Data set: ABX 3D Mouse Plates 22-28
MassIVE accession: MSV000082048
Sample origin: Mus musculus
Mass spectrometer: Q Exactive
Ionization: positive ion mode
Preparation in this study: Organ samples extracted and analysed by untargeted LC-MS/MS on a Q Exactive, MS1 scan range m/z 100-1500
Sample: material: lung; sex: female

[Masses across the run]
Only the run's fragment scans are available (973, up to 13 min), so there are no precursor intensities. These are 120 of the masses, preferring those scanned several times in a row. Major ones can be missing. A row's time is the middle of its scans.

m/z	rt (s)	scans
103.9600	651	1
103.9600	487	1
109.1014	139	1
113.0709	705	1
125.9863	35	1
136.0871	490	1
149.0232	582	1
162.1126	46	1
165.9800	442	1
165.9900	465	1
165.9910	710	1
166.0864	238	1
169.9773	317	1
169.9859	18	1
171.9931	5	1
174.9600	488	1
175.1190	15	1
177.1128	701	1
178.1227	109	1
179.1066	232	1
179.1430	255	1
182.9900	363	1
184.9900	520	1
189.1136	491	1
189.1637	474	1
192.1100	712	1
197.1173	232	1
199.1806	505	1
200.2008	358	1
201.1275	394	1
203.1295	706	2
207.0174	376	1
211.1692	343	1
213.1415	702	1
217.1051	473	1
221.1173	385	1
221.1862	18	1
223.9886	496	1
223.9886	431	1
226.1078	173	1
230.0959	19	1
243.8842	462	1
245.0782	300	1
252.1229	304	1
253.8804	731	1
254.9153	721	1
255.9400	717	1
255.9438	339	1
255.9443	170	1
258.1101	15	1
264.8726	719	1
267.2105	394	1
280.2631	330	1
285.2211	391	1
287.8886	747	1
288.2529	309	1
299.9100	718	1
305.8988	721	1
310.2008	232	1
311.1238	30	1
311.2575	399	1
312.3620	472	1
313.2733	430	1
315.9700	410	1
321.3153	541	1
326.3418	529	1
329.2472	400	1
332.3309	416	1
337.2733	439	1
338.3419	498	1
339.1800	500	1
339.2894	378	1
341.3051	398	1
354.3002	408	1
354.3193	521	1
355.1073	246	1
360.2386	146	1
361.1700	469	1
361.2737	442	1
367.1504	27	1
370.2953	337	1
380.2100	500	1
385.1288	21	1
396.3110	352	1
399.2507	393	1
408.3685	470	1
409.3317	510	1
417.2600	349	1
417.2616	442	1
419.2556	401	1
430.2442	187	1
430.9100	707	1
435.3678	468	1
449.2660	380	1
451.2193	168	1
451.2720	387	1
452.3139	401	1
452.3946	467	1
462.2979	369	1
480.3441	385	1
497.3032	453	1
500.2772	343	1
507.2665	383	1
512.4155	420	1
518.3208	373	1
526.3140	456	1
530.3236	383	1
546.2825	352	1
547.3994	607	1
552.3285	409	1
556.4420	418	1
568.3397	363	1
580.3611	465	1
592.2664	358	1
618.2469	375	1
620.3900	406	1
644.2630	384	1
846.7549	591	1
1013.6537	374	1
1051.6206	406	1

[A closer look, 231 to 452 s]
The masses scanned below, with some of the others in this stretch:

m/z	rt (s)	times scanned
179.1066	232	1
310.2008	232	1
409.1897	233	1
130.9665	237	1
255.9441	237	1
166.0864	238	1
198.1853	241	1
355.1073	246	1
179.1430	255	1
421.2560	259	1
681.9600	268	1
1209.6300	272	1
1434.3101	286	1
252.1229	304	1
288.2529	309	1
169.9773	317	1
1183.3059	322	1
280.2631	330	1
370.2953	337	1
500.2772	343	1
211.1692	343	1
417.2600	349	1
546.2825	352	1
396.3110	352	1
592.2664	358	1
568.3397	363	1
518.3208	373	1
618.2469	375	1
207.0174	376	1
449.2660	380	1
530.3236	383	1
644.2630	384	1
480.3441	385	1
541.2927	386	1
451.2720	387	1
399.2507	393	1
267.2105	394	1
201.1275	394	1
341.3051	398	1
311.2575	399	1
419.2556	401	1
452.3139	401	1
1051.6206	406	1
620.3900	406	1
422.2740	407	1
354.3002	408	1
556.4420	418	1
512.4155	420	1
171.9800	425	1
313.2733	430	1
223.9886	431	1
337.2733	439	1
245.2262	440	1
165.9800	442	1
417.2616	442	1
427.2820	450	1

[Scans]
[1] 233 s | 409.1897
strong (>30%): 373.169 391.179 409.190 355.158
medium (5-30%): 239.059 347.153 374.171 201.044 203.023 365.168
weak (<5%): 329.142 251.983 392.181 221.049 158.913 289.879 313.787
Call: Losses from the precursor: H2O to 391.179, 2 H2O to 373.169, 3 H2O to 355.158. Candidate ion formulas, none certain: C18H35O6P2+, score 0.35.

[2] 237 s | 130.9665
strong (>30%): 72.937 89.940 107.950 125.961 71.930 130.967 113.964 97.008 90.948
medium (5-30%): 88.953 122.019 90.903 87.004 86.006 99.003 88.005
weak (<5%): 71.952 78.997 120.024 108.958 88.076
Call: Likely iron adduct ion: FeC2H5NO2+.

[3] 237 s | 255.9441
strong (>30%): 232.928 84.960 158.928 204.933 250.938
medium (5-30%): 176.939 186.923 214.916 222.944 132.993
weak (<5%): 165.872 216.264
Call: Reads as inorganic or metal-containing ion.

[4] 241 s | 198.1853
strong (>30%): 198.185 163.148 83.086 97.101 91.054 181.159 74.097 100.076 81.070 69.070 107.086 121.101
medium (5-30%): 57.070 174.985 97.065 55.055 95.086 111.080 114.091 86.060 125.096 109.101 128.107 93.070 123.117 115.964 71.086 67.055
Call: Ion formula C12H24NO+; adduct and structure open. Class: Fatty Acyls.
Peak formulas, by exact mass: m/z 198.185 C12H24NO+ (precursor) | m/z 181.159 C12H21O+ | m/z 163.148 C12H19+ | m/z 128.107 C7H14NO+ | m/z 125.096 C8H13O+ | m/z 123.117 C9H15+ | m/z 121.101 C9H13+ | m/z 114.091 C6H12NO+ | m/z 111.080 C7H11O+ | m/z 109.101 C8H13+ | m/z 107.086 C8H11+ | m/z 100.076 C5H10NO+ | m/z 97.101 C7H13+ | m/z 97.065 C6H9O+ | m/z 95.086 C7H11+ | m/z 93.070 C7H9+ | m/z 91.054 C7H7+ | m/z 86.060 C4H8NO+ | m/z 83.086 C6H11+ | m/z 81.070 C6H9+ | m/z 74.097 C4H12N+ | m/z 71.086 C5H11+ | m/z 69.070 C5H9+ | m/z 67.055 C5H7+ | m/z 57.070 C4H9+ | m/z 55.055 C4H7+
Ranked candidates for C12H25NO2 [M+H-H2O]+: 3-hydroxydodecanamide, CCCCCCCCCC(O)CC(N)=O, p=0.07 | CCCCCCC(O)CCCCC(N)=O (in silico), p=0.03 | not listed, p=0.90

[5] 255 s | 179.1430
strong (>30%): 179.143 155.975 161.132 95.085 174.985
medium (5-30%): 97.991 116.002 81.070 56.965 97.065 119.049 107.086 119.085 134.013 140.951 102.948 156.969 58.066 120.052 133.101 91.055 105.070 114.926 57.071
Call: C12H19O+; most likely C12H18O as [M+H]+. No structure assigned.

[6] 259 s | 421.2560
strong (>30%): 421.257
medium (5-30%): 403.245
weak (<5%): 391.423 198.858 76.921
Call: Ion formula C22H38NaO6+; adduct and structure open.
Peak formulas, by exact mass: m/z 421.257 C22H38NaO6+ (precursor) | m/z 403.245 C22H36NaO5+

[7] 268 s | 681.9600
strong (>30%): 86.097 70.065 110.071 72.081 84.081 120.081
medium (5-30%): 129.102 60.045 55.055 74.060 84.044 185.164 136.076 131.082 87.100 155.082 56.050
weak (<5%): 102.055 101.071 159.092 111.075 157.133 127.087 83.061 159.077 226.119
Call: Fragments with one fitting formula: 155.082 C7H11N2O2+, 136.076 C8H10NO+, 131.082 C5H11N2O2+, 129.102 C6H13N2O+, 120.081 C8H10N+, 110.071 C5H8N3+, 86.097 C5H12N+, 84.081 C5H10N+, 84.044 C4H6NO+, 74.060 C3H8NO+, 72.081 C4H10N+, 70.065 C4H8N+, 60.045 C2H6NO+, 56.050 C3H6N+, 55.055 C4H7+.

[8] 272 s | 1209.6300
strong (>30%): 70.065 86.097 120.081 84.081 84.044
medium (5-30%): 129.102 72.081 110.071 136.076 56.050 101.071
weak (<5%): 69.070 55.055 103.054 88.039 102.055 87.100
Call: Fragments with one fitting formula: 136.076 C8H10NO+, 129.102 C6H13N2O+, 120.081 C8H10N+, 110.071 C5H8N3+, 101.071 C4H9N2O+, 86.097 C5H12N+, 84.081 C5H10N+, 84.044 C4H6NO+, 72.081 C4H10N+, 70.065 C4H8N+, 56.050 C3H6N+.

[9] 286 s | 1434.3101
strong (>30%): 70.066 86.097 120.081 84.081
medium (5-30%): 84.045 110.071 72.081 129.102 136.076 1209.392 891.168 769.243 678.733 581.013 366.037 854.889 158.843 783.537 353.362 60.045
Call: Fragments with one fitting formula: 136.076 C8H10NO+, 129.102 C6H13N2O+, 120.081 C8H10N+, 110.071 C5H8N3+, 86.097 C5H12N+, 84.081 C5H10N+, 84.045 C4H6NO+, 72.081 C4H10N+, 70.066 C4H8N+, 60.045 C2H6NO+.

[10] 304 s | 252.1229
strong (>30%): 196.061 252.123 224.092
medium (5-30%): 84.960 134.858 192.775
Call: [M+H]+ of C13H17NO4, probably CCOC(=O)c1cc(C(=O)OCC)c(C)nc1C. Class: Pyridines and derivatives.
Peak formulas, by exact mass: m/z 252.123 C13H18NO4+ (precursor) | m/z 224.092 C11H14NO4+ | m/z 196.061 C9H10NO4+
Ranked candidates for C13H17NO4 [M+H]+: CCOC(=O)c1cc(C(=O)OCC)c(C)nc1C, p=0.74 | not listed, p=0.26

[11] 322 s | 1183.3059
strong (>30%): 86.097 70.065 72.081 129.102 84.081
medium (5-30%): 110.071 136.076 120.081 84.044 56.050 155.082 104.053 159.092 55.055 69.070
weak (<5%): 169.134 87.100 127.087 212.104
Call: Fragments with one fitting formula: 159.092 C10H11N2+, 155.082 C7H11N2O2+, 136.076 C8H10NO+, 129.102 C6H13N2O+, 120.081 C8H10N+, 110.071 C5H8N3+, 86.097 C5H12N+, 84.081 C5H10N+, 84.044 C4H6NO+, 72.081 C4H10N+, 70.065 C4H8N+, 69.070 C5H9+, 56.050 C3H6N+, 55.055 C4H7+.

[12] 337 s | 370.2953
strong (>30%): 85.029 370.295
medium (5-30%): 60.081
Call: Ion formula C21H40NO4+; adduct and structure open.
Peak formulas, by exact mass: m/z 370.295 C21H40NO4+ (precursor) | m/z 85.029 C4H5O2+ | m/z 60.081 C3H10N+

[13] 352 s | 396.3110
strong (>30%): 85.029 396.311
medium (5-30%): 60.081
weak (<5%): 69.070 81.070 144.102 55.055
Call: Ion formula C23H42NO4+; adduct and structure open. Class: Fatty Acyls.
Peak formulas, by exact mass: m/z 396.311 C23H42NO4+ (precursor) | m/z 85.029 C4H5O2+ | m/z 81.070 C6H9+ | m/z 69.070 C5H9+ | m/z 60.081 C3H10N+

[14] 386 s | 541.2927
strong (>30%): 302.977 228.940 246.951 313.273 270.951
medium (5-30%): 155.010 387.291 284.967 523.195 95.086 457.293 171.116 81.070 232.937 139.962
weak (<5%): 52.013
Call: Fragments with one fitting formula: 95.086 C7H11+, 81.070 C6H9+.

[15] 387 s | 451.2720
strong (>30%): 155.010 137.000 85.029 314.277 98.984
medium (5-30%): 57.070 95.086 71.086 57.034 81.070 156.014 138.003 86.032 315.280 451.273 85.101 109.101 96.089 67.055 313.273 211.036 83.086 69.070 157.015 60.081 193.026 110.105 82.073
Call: Fragments with one fitting formula: 109.101 C8H13+, 95.086 C7H11+, 85.101 C6H13+, 85.029 C4H5O2+, 83.086 C6H11+, 81.070 C6H9+, 71.086 C5H11+, 69.070 C5H9+, 67.055 C5H7+, 60.081 C3H10N+, 57.070 C4H9+, 57.034 C3H5O+.

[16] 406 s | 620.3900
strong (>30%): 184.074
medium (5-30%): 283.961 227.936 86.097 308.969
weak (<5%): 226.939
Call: Ion formula probably C31H59NO9P+.
Peak formulas, by exact mass: m/z 184.074 C5H15NO4P+ | m/z 86.097 C5H12N+

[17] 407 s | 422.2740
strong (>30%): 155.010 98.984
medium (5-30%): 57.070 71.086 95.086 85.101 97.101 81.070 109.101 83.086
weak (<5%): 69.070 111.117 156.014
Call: Ion formula probably C21H42O6P+. What was isolated is the M+1 isotope of that ion.

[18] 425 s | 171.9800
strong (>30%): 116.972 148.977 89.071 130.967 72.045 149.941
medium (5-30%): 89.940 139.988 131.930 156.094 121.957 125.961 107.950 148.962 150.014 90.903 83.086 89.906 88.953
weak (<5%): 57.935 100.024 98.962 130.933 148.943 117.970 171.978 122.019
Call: No annotation.

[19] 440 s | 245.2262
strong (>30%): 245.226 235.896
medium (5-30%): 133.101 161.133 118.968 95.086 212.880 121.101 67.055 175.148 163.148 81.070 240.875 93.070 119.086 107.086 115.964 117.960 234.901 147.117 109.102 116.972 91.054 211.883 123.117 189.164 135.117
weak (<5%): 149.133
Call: Ion formula C18H29+; adduct and structure open.
Peak formulas, by exact mass: m/z 245.226 C18H29+ (precursor) | m/z 189.164 C14H21+ | m/z 175.148 C13H19+ | m/z 163.148 C12H19+ | m/z 161.133 C12H17+ | m/z 149.133 C11H17+ | m/z 147.117 C11H15+ | m/z 135.117 C10H15+ | m/z 133.101 C10H13+ | m/z 123.117 C9H15+ | m/z 121.101 C9H13+ | m/z 119.086 C9H11+ | m/z 109.102 C8H13+ | m/z 107.086 C8H11+ | m/z 95.086 C7H11+ | m/z 93.070 C7H9+ | m/z 91.054 C7H7+ | m/z 81.070 C6H9+ | m/z 67.055 C5H7+
Ranked candidates for C18H30O [M+H-H2O]+: octadeca-7,9,12,15-tetraen-6-ol, CCC=CCC=CCC=CC=CC(O)CCCCC, p=0.14 | octadeca-4,6,9,12-tetraen-3-ol, CCCCCC=CCC=CCC=CC=CC(O)CC, p=0.09 | not listed, p=0.77

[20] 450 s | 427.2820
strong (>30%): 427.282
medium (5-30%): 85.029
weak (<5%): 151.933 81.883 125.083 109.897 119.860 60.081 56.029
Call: Ion formula probably C25H40NaO4+. This scan alone may not settle the call.
Peak formulas, by exact mass: m/z 427.282 C25H40NaO4+ (precursor) | m/z 85.029 C4H5O2+

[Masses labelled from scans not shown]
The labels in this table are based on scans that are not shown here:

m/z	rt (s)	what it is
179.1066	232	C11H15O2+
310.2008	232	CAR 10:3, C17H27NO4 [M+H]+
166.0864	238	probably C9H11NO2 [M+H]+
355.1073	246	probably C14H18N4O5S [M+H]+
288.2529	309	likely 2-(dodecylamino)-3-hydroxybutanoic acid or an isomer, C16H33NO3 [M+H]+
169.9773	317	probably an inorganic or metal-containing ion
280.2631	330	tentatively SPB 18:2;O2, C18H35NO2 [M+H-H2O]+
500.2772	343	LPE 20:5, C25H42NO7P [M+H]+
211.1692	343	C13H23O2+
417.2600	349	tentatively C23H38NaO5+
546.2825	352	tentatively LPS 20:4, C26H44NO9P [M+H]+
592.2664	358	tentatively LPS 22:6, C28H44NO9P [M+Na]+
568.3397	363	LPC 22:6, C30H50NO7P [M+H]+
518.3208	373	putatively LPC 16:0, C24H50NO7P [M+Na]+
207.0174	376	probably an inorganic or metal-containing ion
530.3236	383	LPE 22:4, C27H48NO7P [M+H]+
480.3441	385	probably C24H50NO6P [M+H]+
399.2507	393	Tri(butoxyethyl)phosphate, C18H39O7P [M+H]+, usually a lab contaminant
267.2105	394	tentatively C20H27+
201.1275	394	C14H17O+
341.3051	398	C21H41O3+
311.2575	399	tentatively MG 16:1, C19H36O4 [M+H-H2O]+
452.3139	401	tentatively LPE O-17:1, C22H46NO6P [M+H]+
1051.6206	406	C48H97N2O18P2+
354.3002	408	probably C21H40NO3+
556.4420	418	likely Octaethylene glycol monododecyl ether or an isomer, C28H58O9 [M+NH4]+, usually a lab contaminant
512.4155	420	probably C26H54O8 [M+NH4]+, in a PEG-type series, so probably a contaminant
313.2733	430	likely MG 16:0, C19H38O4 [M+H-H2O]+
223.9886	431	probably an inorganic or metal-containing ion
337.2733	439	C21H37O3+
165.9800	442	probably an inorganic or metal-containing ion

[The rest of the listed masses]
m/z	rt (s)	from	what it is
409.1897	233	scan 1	not assigned
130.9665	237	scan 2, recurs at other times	probably an iron adduct ion (perhaps background, or a peak's tail)
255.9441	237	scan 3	probably an inorganic or metal-containing ion
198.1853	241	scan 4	C12H24NO+
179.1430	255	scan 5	probably C12H18O [M+H]+
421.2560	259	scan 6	C22H38NaO6+
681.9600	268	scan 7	not assigned
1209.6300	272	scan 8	not assigned
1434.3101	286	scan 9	not assigned
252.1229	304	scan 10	likely CCOC(=O)c1cc(C(=O)OCC)c(C)nc1C, C13H17NO4 [M+H]+
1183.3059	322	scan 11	not assigned
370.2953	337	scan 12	C21H40NO4+
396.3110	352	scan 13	C23H42NO4+
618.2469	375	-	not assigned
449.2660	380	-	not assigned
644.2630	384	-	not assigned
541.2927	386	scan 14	not assigned
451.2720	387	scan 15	not assigned
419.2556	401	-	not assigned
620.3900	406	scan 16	tentatively C31H59NO9P+
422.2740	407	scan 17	perhaps an isotope peak of C21H42O6P+
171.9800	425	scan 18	not assigned
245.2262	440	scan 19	C18H29+
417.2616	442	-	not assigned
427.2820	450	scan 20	tentatively C25H40NaO4+